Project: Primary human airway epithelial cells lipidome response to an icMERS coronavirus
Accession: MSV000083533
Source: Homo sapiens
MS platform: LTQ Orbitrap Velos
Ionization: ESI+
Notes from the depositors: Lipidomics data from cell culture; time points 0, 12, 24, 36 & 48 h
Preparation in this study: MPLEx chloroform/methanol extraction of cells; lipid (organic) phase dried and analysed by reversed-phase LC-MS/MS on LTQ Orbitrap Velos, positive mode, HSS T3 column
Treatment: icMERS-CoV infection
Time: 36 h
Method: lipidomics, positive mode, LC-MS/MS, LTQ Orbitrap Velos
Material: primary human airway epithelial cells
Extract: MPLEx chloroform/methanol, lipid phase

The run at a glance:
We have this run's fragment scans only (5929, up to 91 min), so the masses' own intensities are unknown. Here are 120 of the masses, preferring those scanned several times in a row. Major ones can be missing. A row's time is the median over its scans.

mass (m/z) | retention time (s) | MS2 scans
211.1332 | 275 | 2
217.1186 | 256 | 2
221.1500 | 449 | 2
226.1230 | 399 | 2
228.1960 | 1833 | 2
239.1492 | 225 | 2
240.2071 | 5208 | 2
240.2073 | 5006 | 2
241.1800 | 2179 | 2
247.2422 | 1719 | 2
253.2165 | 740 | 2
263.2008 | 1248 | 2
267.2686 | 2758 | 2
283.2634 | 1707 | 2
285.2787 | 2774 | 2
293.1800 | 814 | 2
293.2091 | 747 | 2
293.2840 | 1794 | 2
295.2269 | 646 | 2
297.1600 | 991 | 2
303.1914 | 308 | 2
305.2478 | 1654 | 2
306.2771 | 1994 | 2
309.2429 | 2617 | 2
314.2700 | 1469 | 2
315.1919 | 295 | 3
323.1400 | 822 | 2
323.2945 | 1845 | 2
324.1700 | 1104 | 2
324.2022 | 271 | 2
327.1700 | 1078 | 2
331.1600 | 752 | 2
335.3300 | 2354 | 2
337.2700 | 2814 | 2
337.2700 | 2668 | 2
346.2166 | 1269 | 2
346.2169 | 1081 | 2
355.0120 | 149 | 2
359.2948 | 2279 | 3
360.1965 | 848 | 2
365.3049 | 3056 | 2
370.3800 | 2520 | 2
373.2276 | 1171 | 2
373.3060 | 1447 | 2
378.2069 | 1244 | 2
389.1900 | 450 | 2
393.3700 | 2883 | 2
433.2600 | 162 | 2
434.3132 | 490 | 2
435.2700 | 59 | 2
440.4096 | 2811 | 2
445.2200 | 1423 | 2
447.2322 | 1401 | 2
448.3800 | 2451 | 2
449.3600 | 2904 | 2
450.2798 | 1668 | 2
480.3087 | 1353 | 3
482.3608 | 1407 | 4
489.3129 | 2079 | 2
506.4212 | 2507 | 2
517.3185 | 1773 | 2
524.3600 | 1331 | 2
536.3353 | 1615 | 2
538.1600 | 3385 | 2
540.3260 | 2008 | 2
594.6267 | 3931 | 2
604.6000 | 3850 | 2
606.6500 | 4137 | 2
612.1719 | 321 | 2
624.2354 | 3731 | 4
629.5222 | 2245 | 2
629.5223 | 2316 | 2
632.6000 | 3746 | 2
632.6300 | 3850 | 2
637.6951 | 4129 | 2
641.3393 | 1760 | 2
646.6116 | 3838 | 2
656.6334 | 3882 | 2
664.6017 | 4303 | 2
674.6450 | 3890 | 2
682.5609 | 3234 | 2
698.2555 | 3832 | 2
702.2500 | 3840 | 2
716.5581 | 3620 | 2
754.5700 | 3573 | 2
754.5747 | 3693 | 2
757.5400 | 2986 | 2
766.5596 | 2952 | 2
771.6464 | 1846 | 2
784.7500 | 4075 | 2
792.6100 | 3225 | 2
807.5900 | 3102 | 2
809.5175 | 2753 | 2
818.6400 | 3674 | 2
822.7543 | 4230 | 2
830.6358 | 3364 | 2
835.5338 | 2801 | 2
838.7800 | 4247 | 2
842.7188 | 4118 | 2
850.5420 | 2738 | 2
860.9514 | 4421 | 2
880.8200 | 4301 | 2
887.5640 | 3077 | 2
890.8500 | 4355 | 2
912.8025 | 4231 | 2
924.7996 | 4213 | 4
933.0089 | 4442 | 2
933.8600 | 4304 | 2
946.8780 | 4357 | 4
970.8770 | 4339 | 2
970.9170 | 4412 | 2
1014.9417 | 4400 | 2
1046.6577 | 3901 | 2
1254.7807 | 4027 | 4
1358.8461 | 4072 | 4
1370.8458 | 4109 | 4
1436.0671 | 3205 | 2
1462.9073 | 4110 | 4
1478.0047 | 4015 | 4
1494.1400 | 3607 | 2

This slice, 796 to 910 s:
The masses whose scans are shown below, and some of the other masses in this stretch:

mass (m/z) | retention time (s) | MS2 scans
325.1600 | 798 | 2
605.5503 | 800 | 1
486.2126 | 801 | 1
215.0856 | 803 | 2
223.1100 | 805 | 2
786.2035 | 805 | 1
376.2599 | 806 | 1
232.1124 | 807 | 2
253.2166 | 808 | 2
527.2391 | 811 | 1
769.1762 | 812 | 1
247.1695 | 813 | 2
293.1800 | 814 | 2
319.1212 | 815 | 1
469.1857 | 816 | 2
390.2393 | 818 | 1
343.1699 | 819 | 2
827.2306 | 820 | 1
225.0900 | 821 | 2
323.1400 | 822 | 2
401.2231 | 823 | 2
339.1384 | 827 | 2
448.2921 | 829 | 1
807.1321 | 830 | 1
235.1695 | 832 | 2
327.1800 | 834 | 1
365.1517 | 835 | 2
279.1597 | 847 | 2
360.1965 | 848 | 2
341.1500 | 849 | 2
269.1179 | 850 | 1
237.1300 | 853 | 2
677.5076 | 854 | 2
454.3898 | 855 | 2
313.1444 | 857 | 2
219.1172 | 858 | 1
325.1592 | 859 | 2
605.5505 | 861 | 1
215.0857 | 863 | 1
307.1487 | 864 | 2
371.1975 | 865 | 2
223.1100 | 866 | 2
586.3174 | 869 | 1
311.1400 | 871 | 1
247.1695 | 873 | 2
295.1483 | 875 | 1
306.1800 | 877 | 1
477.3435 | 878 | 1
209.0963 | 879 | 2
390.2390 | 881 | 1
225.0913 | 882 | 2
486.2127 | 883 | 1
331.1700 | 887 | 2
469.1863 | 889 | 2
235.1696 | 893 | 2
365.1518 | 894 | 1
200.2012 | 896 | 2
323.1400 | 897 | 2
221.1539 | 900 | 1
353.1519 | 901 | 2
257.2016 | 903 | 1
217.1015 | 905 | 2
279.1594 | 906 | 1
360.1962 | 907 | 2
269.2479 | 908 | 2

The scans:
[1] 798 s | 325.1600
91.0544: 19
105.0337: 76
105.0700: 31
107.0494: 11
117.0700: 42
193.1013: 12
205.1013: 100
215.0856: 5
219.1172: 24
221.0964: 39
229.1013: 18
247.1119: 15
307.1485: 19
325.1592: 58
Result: Composition C24H21O+; not identified further. Estimated probability 0.95.
Peak assignments:
  325.1592 precursor
  307.1485 C24H19+ loss of H2O
  247.1119 C18H15O+ loss of C6H6
  229.1013 C18H13+ loss of C6H8O
  221.0964 C16H13O+
  219.1172 C17H15+
  215.0856 C17H11+
  205.1013 C16H13+
  193.1013 C15H13+
  117.0700 C9H9+
  107.0494 C7H7O+
  105.0700 C8H9+
  105.0337 C7H5O+
  91.0544 C7H7+

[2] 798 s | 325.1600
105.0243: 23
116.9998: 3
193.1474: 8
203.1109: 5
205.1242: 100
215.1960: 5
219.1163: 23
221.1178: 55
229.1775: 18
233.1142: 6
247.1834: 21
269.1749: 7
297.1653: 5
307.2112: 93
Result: Composition C24H21O+; not identified further. This scan alone may not settle the call. Much of the strong signal is not assigned to this ion.

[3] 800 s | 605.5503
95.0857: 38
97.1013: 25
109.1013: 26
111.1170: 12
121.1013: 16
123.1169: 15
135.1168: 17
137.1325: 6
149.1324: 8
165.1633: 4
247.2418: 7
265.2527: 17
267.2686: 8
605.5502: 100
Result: Composition C39H73O4+; not identified further. Estimated probability 1.00. Class: Glycerolipids.
Peak assignments:
  605.5502 precursor
  267.2686 C18H35O+
  265.2527 C18H33O+
  247.2418 C18H31+
  165.1633 C12H21+
  149.1324 C11H17+
  137.1325 C10H17+
  135.1168 C10H15+
  123.1169 C9H15+
  121.1013 C9H13+
  111.1170 C8H15+
  109.1013 C8H13+
  97.1013 C7H13+
  95.0857 C7H11+

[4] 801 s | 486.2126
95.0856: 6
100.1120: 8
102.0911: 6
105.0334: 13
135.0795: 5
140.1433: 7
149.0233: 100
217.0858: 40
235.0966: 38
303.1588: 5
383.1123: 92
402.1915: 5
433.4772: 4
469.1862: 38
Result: C26H32NO8+; most likely C26H28O8 as [M+NH4]+. No structure assigned. Estimated probability 0.76.
Peak assignments:
  469.1862 C26H29O8+ loss of NH3
  402.1915 C22H28NO6+ loss of C4H4O2
  383.1123 C21H19O7+
  303.1588 C18H23O4+
  235.0966 C13H15O4+
  217.0858 C13H13O3+
  149.0233 C8H5O3+
  105.0334 C7H5O+
  95.0856 C7H11+
Chance of each structure for C26H28O8 [M+NH4]+:
  CC1(C)COC(=O)c2ccc(cc2)C(=O)OCC(C)(C)COC(=O)c2ccc(cc2)C(=O)OC1 0.23
  CC1(C)COC(=O)c2cccc(c2)C(=O)OCC(C)(C)COC(=O)c2cccc(c2)C(=O)OC1 0.20
  CC1(C)COC(=O)c2ccccc2C(=O)OCC(C)(C)COC(=O)c2ccccc2C(=O)OC1 0.17
  O=C1OCCCCCOC(=O)c2ccc(cc2)C(=O)OCCCCCOC(=O)c2ccc1cc2 0.04
  none of these 0.36

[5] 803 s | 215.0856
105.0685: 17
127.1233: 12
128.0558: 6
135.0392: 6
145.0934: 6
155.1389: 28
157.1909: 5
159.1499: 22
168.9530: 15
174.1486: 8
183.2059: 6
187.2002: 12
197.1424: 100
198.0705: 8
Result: Low-mass fragments fit 127.1233 C7H15N2+.

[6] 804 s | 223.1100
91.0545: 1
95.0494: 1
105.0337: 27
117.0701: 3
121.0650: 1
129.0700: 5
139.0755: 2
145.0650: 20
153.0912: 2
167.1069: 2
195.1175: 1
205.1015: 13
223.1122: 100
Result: C16H15O+; most likely C16H14O as [M+H]+. No structure assigned. Estimated probability 0.85.
Peak assignments:
  223.1122 precursor
  205.1015 C16H13+ loss of H2O
  145.0650 C10H9O+ loss of C6H6
  129.0700 C10H9+ loss of C6H6O
  117.0701 C9H9+
  105.0337 C7H5O+
Chance of each structure for C16H14O [M+H]+:
  Dypnone, CC(=CC(=O)c1ccccc1)c1ccccc1 0.07
  3-(4-methylphenyl)-1-phenylprop-2-en-1-one, Cc1ccc(C=CC(=O)c2ccccc2)cc1 0.07
  3-cyclohepta-1,3,6-trien-1-yl-1-phenylprop-2-en-1-one, O=C(C=CC1=CC=CCC=C1)c1ccccc1 0.07
  3-cyclohepta-1,4,6-trien-1-yl-1-phenylprop-2-en-1-one, O=C(C=CC1=CCC=CC=C1)c1ccccc1 0.03
  none of these 0.76

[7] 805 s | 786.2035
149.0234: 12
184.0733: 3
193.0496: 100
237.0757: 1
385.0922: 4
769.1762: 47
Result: Tentatively O=C1OCCOC(=O)c2ccc(cc2)C(=O)OCCOC(=O)c2ccc(cc2)C(=O)OCCOC(=O)c2ccc(cc2)C(=O)OCCOC(=O)c2ccc1cc2 (C40H32O16, [M+NH4]+). Estimated probability 0.50.
Peak assignments:
  769.1762 C40H33O16+ loss of NH3
  193.0496 C10H9O4+
  149.0234 C8H5O3+
Chance of each structure for C40H32O16 [M+NH4]+:
  O=C1OCCOC(=O)c2ccc(cc2)C(=O)OCCOC(=O)c2ccc(cc2)C(=O)OCCOC(=O)c2ccc(cc2)C(=O)OCCOC(=O)c2ccc1cc2 0.50
  none of these 0.50

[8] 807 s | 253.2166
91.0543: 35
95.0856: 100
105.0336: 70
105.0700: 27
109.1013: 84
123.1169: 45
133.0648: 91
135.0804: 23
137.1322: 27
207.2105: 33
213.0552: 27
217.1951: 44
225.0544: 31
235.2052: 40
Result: Composition C16H29O2+; not identified further. Estimated probability 0.95.
Peak assignments:
  235.2052 C16H27O+ loss of H2O
  217.1951 C16H25+ loss of 2 H2O
  207.2105 C15H27+ loss of CH2O2
  137.1322 C10H17+
  135.0804 C9H11O+
  123.1169 C9H15+
  109.1013 C8H13+
  105.0700 C8H9+
  95.0856 C7H11+
  91.0543 C7H7+

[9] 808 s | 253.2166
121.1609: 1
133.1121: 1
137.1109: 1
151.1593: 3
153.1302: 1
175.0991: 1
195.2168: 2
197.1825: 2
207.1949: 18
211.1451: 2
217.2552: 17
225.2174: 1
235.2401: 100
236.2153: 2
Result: Composition C16H29O2+; not identified further. This scan alone may not settle the call. Much of the strong signal is not assigned to this ion.

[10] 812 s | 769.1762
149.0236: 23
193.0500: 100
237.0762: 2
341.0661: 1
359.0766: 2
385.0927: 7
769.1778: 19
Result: Ion formula probably C40H33O16+. Estimated probability 0.69.
Peak assignments:
  769.1778 precursor
  385.0927 C20H17O8+
  193.0500 C10H9O4+
  149.0236 C8H5O3+
Chance of each structure for C40H32O16 [M+H]+:
  O=C1OCCOC(=O)c2ccc(cc2)C(=O)OCCOC(=O)c2ccc(cc2)C(=O)OCCOC(=O)c2ccc(cc2)C(=O)OCCOC(=O)c2ccc1cc2 0.33
  none of these 0.67

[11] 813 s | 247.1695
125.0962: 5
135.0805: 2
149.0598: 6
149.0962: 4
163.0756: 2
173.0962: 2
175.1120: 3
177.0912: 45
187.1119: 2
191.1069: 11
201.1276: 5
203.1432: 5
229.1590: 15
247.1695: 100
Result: Composition C16H23O2+; not identified further. Estimated probability 1.00.
Peak assignments:
  247.1695 precursor
  229.1590 C16H21O+ loss of H2O
  203.1432 C14H19O+ loss of C2H4O
  201.1276 C14H17O+ loss of C2H6O
  191.1069 C12H15O2+ loss of C4H8
  177.0912 C11H13O2+ loss of C5H10
  175.1120 C12H15O+ loss of C4H8O
  173.0962 C12H13O+ loss of C4H10O
  163.0756 C10H11O2+ loss of C6H12
  149.0962 C10H13O+ loss of C6H10O
  149.0598 C9H9O2+ loss of C7H14
  135.0805 C9H11O+
  125.0962 C8H13O+

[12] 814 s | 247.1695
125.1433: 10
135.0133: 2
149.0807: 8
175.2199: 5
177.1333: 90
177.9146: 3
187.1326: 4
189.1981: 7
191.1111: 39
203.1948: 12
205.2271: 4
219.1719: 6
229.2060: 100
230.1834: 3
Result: Composition C16H23O2+; not identified further. This scan alone may not settle the call. Much of the strong signal is not assigned to this ion.

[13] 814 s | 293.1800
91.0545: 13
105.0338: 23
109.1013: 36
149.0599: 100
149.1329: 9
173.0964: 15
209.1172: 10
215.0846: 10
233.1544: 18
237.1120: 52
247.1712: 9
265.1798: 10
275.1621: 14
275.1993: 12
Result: Low-mass fragments fit 149.1329 C11H17+, 109.1013 C8H13+, 91.0545 C7H7+.

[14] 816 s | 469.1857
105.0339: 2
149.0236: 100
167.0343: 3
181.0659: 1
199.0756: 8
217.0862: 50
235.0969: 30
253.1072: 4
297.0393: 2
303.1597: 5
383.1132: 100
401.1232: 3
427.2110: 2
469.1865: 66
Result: Ion formula probably C26H29O8+. Estimated probability 0.58.
Peak assignments:
  469.1865 precursor
  383.1132 C21H19O7+ loss of C5H10O
  303.1597 C18H23O4+
  253.1072 C13H17O5+
  235.0969 C13H15O4+
  217.0862 C13H13O3+
  199.0756 C13H11O2+
  149.0236 C8H5O3+

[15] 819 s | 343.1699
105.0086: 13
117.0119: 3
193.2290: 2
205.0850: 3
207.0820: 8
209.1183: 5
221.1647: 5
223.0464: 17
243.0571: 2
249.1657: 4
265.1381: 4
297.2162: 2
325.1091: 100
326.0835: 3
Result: Ion formula probably C24H23O2+. This scan alone may not settle the call. Much of the strong signal is not assigned to this ion.

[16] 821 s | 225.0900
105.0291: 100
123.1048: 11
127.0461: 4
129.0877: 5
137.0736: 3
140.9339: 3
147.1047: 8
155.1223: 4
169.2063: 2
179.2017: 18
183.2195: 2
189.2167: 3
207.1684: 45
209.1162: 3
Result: Composition C15H13O2+; not identified further. This scan alone may not settle the call. Much of the strong signal is not assigned to this ion.

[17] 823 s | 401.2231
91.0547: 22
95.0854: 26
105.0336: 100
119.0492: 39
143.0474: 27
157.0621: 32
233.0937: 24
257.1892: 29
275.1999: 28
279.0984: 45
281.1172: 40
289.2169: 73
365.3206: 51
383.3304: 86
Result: Low-mass fragments fit 95.0854 C7H11+, 91.0547 C7H7+.

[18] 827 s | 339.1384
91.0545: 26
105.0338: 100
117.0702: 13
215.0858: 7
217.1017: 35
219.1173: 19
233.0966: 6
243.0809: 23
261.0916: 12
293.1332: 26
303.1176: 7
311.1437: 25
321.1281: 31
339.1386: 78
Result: Ion formula probably C24H19O2+. Estimated probability 0.79.
Peak assignments:
  339.1386 precursor
  321.1281 C24H17O+ loss of H2O
  311.1437 C23H19O+ loss of CO
  303.1176 C24H15+ loss of 2 H2O
  293.1332 C23H17+ loss of CH2O2
  261.0916 C18H13O2+ loss of C6H6
  243.0809 C18H11O+ loss of C6H8O
  233.0966 C17H13O+
  219.1173 C17H15+
  217.1017 C17H13+
  215.0858 C17H11+
  117.0702 C9H9+
  105.0338 C7H5O+
  91.0545 C7H7+

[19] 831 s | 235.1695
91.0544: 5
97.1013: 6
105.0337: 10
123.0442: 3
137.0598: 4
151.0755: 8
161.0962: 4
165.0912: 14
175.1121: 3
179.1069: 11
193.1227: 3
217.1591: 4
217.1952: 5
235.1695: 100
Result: Composition C15H23O2+; not identified further. Estimated probability 1.00.
Peak assignments:
  235.1695 precursor
  217.1591 C15H21O+ loss of H2O
  193.1227 C12H17O2+ loss of C3H6
  179.1069 C11H15O2+ loss of C4H8
  175.1121 C12H15O+ loss of C3H8O
  165.0912 C10H13O2+ loss of C5H10
  161.0962 C11H13O+ loss of C4H10O
  151.0755 C9H11O2+ loss of C6H12
  137.0598 C8H9O2+ loss of C7H14
  123.0442 C7H7O2+
  105.0337 C7H5O+
  97.1013 C7H13+
  91.0544 C7H7+

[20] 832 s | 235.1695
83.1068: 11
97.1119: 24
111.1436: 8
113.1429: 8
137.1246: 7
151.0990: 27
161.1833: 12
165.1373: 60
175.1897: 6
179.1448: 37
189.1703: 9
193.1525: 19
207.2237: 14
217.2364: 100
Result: Composition C15H23O2+; not identified further. This scan alone may not settle the call. Much of the strong signal is not assigned to this ion.

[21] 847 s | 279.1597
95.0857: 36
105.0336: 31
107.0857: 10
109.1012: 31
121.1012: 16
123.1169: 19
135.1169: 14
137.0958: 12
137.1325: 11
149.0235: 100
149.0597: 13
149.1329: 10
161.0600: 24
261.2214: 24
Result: C16H23O4+; most likely C16H22O4 as [M+H]+. No structure assigned. Estimated probability 1.00.
Peak assignments:
  161.0600 C10H9O2+
  149.1329 C11H17+
  149.0597 C9H9O2+
  149.0235 C8H5O3+
  137.1325 C10H17+
  137.0958 C9H13O+
  135.1169 C10H15+
  123.1169 C9H15+
  121.1012 C9H13+
  109.1012 C8H13+
  107.0857 C8H11+
  105.0336 C7H5O+
  95.0857 C7H11+
Chance of each structure for C16H22O4 [M+H]+:
  Dibutyl phthalate, CCCCOC(=O)c1ccccc1C(=O)OCCCC 0.16
  none of these 0.84

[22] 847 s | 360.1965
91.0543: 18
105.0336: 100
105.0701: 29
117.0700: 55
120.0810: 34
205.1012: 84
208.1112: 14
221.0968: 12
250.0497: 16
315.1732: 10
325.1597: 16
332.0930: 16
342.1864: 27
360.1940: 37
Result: Ion formula probably C24H26NO2+. This scan alone may not settle the call. Estimated probability 0.64.
Peak assignments:
  360.1940 precursor
  342.1864 C24H24NO+ loss of H2O
  325.1597 C24H21O+ loss of H2O + NH3
  315.1732 C23H23O+ loss of CH3NO
  221.0968 C16H13O+
  208.1112 C15H14N+
  205.1012 C16H13+
  120.0810 C8H10N+
  117.0700 C9H9+
  105.0701 C8H9+
  105.0336 C7H5O+
  91.0543 C7H7+

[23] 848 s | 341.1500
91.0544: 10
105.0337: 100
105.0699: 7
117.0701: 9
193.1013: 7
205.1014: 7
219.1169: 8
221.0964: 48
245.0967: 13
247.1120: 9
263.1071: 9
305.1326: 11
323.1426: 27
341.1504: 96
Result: Low-mass fragments fit 117.0701 C9H9+, 105.0699 C8H9+, 91.0544 C7H7+. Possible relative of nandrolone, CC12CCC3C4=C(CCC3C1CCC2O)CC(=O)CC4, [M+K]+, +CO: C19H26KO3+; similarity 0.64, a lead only.

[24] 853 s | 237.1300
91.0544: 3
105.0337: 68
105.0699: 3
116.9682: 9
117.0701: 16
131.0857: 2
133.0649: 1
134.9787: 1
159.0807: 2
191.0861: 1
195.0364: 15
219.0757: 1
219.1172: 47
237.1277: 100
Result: C17H17O+; most likely C17H16O as [M+H]+. No structure assigned. Estimated probability 0.88.
Peak assignments:
  237.1277 precursor
  219.1172 C17H15+ loss of H2O
  117.0701 C9H9+
  105.0699 C8H9+
  105.0337 C7H5O+
  91.0544 C7H7+

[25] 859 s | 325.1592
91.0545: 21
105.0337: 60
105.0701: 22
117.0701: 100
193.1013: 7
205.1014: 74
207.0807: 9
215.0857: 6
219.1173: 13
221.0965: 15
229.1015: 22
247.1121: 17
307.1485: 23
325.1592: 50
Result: Composition C24H21O+; not identified further. Estimated probability 0.95.
Peak assignments:
  325.1592 precursor
  307.1485 C24H19+ loss of H2O
  247.1121 C18H15O+ loss of C6H6
  229.1015 C18H13+ loss of C6H8O
  221.0965 C16H13O+
  219.1173 C17H15+
  215.0857 C17H11+
  207.0807 C15H11O+
  205.1014 C16H13+
  193.1013 C15H13+
  117.0701 C9H9+
  105.0701 C8H9+
  105.0337 C7H5O+
  91.0545 C7H7+

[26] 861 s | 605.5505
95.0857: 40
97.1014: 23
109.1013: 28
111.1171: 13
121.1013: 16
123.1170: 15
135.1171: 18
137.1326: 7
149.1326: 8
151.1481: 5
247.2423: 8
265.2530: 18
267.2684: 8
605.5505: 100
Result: Composition C39H73O4+; not identified further. Estimated probability 1.00.
Peak assignments:
  605.5505 precursor
  267.2684 C18H35O+
  265.2530 C18H33O+
  247.2423 C18H31+
  151.1481 C11H19+
  149.1326 C11H17+
  137.1326 C10H17+
  135.1171 C10H15+
  123.1170 C9H15+
  121.1013 C9H13+
  111.1171 C8H15+
  109.1013 C8H13+
  97.1014 C7H13+
  95.0857 C7H11+

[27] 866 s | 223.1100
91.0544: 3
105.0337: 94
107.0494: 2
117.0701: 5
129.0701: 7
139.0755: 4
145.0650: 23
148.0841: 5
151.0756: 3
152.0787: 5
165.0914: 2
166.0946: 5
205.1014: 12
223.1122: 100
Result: C16H15O+; most likely C16H14O as [M+H]+. No structure assigned. Estimated probability 0.85.
Peak assignments:
  223.1122 precursor
  205.1014 C16H13+ loss of H2O
  145.0650 C10H9O+ loss of C6H6
  129.0701 C10H9+ loss of C6H6O
  117.0701 C9H9+
  105.0337 C7H5O+
Chance of each structure for C16H14O [M+H]+:
  Dypnone, CC(=CC(=O)c1ccccc1)c1ccccc1 0.07
  3-(4-methylphenyl)-1-phenylprop-2-en-1-one, Cc1ccc(C=CC(=O)c2ccccc2)cc1 0.07
  3-cyclohepta-1,3,6-trien-1-yl-1-phenylprop-2-en-1-one, O=C(C=CC1=CC=CCC=C1)c1ccccc1 0.07
  3-cyclohepta-1,4,6-trien-1-yl-1-phenylprop-2-en-1-one, O=C(C=CC1=CCC=CC=C1)c1ccccc1 0.03
  none of these 0.76

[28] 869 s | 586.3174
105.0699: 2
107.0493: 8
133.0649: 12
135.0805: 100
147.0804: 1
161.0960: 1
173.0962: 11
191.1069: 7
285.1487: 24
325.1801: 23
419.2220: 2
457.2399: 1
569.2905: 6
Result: Tentatively CC(C)(c1ccc(O)cc1)c1ccc(OCC(O)COc2ccc(C(C)(C)c3ccc(OCC4CO4)cc3)cc2)cc1 or a related isomer (C36H40O6, [M+NH4]+). Estimated probability 0.50. Class: Benzene and substituted derivatives.
Peak assignments:
  569.2905 C36H41O6+ loss of NH3
  325.1801 C21H25O3+
  285.1487 C18H21O3+
  191.1069 C12H15O2+
  173.0962 C12H13O+
  135.0805 C9H11O+
  133.0649 C9H9O+
  107.0493 C7H7O+
Chance of each structure for C36H40O6 [M+NH4]+:
  CC(C)(c1ccc(O)cc1)c1ccc(OCC(O)COc2ccc(C(C)(C)c3ccc(OCC4CO4)cc3)cc2)cc1 0.39
  CC1(C)c2ccc(cc2)OCC(O)COc2ccc(cc2)C(C)(C)c2ccc(cc2)OCC(O)COc2ccc1cc2 0.32
  none of these 0.29

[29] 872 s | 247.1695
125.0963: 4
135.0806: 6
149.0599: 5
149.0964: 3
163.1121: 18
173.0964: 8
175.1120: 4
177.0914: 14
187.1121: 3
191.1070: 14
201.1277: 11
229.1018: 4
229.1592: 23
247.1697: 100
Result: C16H23O2+; most likely C16H22O2 as [M+H]+. No structure assigned. Estimated probability 0.93.
Peak assignments:
  247.1697 precursor
  229.1592 C16H21O+ loss of H2O
  201.1277 C14H17O+ loss of C2H6O
  191.1070 C12H15O2+ loss of C4H8
  187.1121 C13H15O+ loss of C3H8O
  177.0914 C11H13O2+ loss of C5H10
  175.1120 C12H15O+ loss of C4H8O
  173.0964 C12H13O+ loss of C4H10O
  163.1121 C11H15O+ loss of C5H8O
  149.0964 C10H13O+ loss of C6H10O
  149.0599 C9H9O2+ loss of C7H14
  135.0806 C9H11O+
  125.0963 C8H13O+

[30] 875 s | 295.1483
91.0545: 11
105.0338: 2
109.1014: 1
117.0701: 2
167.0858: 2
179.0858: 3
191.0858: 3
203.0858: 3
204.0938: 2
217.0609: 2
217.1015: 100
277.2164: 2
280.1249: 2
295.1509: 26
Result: Ion formula probably C23H19+. Estimated probability 0.77.
Peak assignments:
  295.1509 precursor
  217.1015 C17H13+ loss of C6H6
  91.0545 C7H7+

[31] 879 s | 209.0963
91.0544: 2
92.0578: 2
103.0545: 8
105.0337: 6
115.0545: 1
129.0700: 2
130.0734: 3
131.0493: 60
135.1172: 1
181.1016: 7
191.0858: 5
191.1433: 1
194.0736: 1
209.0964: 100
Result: C15H13O+; most likely C15H12O as [M+H]+. No structure assigned. Estimated probability 0.98.
Peak assignments:
  209.0964 precursor
  191.0858 C15H11+ loss of H2O
  181.1016 C14H13+ loss of CO
  131.0493 C9H7O+ loss of C6H6
  105.0337 C7H5O+
  103.0545 C8H7+
Chance of each structure for C15H12O [M+H]+:
  Chalcone, O=C(C=Cc1ccccc1)c1ccccc1 0.48
  none of these 0.52

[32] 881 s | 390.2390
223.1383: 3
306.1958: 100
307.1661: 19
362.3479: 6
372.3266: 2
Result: Ion formula probably C21H32N3O4+. This scan alone may not settle the call. Estimated probability 0.74.
Peak assignments:
  307.1661 C16H23N2O4+ loss of C5H9N
  306.1958 C20H24N3+

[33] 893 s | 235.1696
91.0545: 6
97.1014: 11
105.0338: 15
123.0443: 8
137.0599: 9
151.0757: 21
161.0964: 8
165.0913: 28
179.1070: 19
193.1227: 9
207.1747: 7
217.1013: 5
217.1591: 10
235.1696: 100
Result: Composition C15H23O2+; not identified further. Estimated probability 1.00.
Peak assignments:
  235.1696 precursor
  217.1591 C15H21O+ loss of H2O
  207.1747 C14H23O+ loss of CO
  193.1227 C12H17O2+ loss of C3H6
  179.1070 C11H15O2+ loss of C4H8
  165.0913 C10H13O2+ loss of C5H10
  161.0964 C11H13O+ loss of C4H10O
  151.0757 C9H11O2+ loss of C6H12
  137.0599 C8H9O2+ loss of C7H14
  123.0443 C7H7O2+
  105.0338 C7H5O+
  97.1014 C7H13+
  91.0545 C7H7+

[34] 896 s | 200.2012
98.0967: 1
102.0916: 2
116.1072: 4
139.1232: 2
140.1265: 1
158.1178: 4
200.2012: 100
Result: C12H26NO+; most likely C12H25NO as [M+H]+. No structure assigned. Estimated probability 0.96.
Peak assignments:
  200.2012 precursor
  116.1072 C6H14NO+ loss of C6H12
  102.0916 C5H12NO+ loss of C7H14
  98.0967 C6H12N+
Chance of each structure for C12H25NO [M+H]+:
  Dodecanamide, CCCCCCCCCCCC(N)=O 0.22
  N,N-Dimethyldecanamide, CCCCCCCCCC(=O)N(C)C 0.09
  none of these 0.69

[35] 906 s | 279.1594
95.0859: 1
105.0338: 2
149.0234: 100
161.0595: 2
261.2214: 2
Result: C16H23O4+; most likely C16H22O4 as [M+H]+. No structure assigned. Estimated probability 0.92.
Peak assignments:
  149.0234 C8H5O3+

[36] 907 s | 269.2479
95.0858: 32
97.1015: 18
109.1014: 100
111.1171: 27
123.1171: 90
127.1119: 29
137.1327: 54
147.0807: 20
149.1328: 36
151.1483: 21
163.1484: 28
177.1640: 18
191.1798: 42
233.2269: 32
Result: Composition C17H33O2+; not identified further. Estimated probability 1.00.
Peak assignments:
  233.2269 C17H29+ loss of 2 H2O
  191.1798 C14H23+
  151.1483 C11H19+
  137.1327 C10H17+
  127.1119 C8H15O+
  123.1171 C9H15+
  111.1171 C8H15+
  109.1014 C8H13+
  97.1015 C7H13+
  95.0858 C7H11+

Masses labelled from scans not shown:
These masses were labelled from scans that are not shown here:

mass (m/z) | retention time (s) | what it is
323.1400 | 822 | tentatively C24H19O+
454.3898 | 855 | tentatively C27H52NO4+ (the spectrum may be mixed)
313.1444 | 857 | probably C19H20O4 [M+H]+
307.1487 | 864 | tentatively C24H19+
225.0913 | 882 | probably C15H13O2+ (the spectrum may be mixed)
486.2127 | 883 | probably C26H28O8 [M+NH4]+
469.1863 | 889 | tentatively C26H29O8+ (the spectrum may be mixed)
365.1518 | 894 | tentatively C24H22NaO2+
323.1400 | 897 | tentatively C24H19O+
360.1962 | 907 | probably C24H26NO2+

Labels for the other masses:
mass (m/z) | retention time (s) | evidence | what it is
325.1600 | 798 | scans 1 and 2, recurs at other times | C24H21O+ (perhaps background, or a peak's tail)
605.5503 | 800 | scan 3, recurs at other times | C39H73O4+ (perhaps background, or a peak's tail)
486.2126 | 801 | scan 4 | probably C26H28O8 [M+NH4]+
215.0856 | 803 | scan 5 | no label
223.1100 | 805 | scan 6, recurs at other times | probably C16H14O [M+H]+ (perhaps background, or a peak's tail)
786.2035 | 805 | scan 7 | tentatively O=C1OCCOC(=O)c2ccc(cc2)C(=O)OCCOC(=O)c2ccc(cc2)C(=O)OCCOC(=O)c2ccc(cc2)C(=O)OCCOC(=O)c2ccc1cc2, C40H32O16 [M+NH4]+, usually a lab contaminant
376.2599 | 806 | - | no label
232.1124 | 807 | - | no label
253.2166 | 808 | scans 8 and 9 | C16H29O2+
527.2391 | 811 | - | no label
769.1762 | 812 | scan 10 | tentatively C40H33O16+
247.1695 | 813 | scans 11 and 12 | C16H23O2+
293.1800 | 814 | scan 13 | no label
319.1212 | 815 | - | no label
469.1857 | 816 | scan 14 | tentatively C26H29O8+
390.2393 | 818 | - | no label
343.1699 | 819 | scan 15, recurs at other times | tentatively C24H23O2+ (the spectrum may be mixed) (perhaps background, or a peak's tail)
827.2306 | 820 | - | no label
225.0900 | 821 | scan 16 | probably C15H13O2+ (the spectrum may be mixed)
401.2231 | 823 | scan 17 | no label
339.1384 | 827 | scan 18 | tentatively C24H19O2+
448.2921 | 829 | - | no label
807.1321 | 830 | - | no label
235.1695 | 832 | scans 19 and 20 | C15H23O2+
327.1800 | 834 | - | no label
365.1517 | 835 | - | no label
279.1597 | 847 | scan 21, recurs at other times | probably C16H22O4 [M+H]+ (perhaps background, or a peak's tail)
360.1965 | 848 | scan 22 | tentatively C24H26NO2+
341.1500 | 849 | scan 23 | no label
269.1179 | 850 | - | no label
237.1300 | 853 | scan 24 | probably C17H16O [M+H]+
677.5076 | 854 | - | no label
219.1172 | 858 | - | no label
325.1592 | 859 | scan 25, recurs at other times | C24H21O+ (perhaps background, or a peak's tail)
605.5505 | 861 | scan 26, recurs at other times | C39H73O4+ (perhaps background, or a peak's tail)
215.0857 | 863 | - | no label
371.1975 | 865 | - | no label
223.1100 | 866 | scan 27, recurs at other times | probably C16H14O [M+H]+ (perhaps background, or a peak's tail)
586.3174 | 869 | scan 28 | tentatively CC(C)(c1ccc(O)cc1)c1ccc(OCC(O)COc2ccc(C(C)(C)c3ccc(OCC4CO4)cc3)cc2)cc1 or an isomer, C36H40O6 [M+NH4]+, usually a lab contaminant
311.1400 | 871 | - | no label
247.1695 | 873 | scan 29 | probably C16H22O2 [M+H]+
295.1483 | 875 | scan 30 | tentatively C23H19+
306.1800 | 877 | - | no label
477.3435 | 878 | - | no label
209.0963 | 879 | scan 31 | probably C15H12O [M+H]+
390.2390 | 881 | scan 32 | tentatively C21H32N3O4+
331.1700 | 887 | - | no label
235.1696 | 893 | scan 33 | C15H23O2+
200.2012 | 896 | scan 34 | probably C12H25NO [M+H]+
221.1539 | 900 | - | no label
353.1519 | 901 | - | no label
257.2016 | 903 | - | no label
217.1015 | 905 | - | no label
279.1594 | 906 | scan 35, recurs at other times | probably C16H22O4 [M+H]+ (perhaps background, or a peak's tail)
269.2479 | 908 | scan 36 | C17H33O2+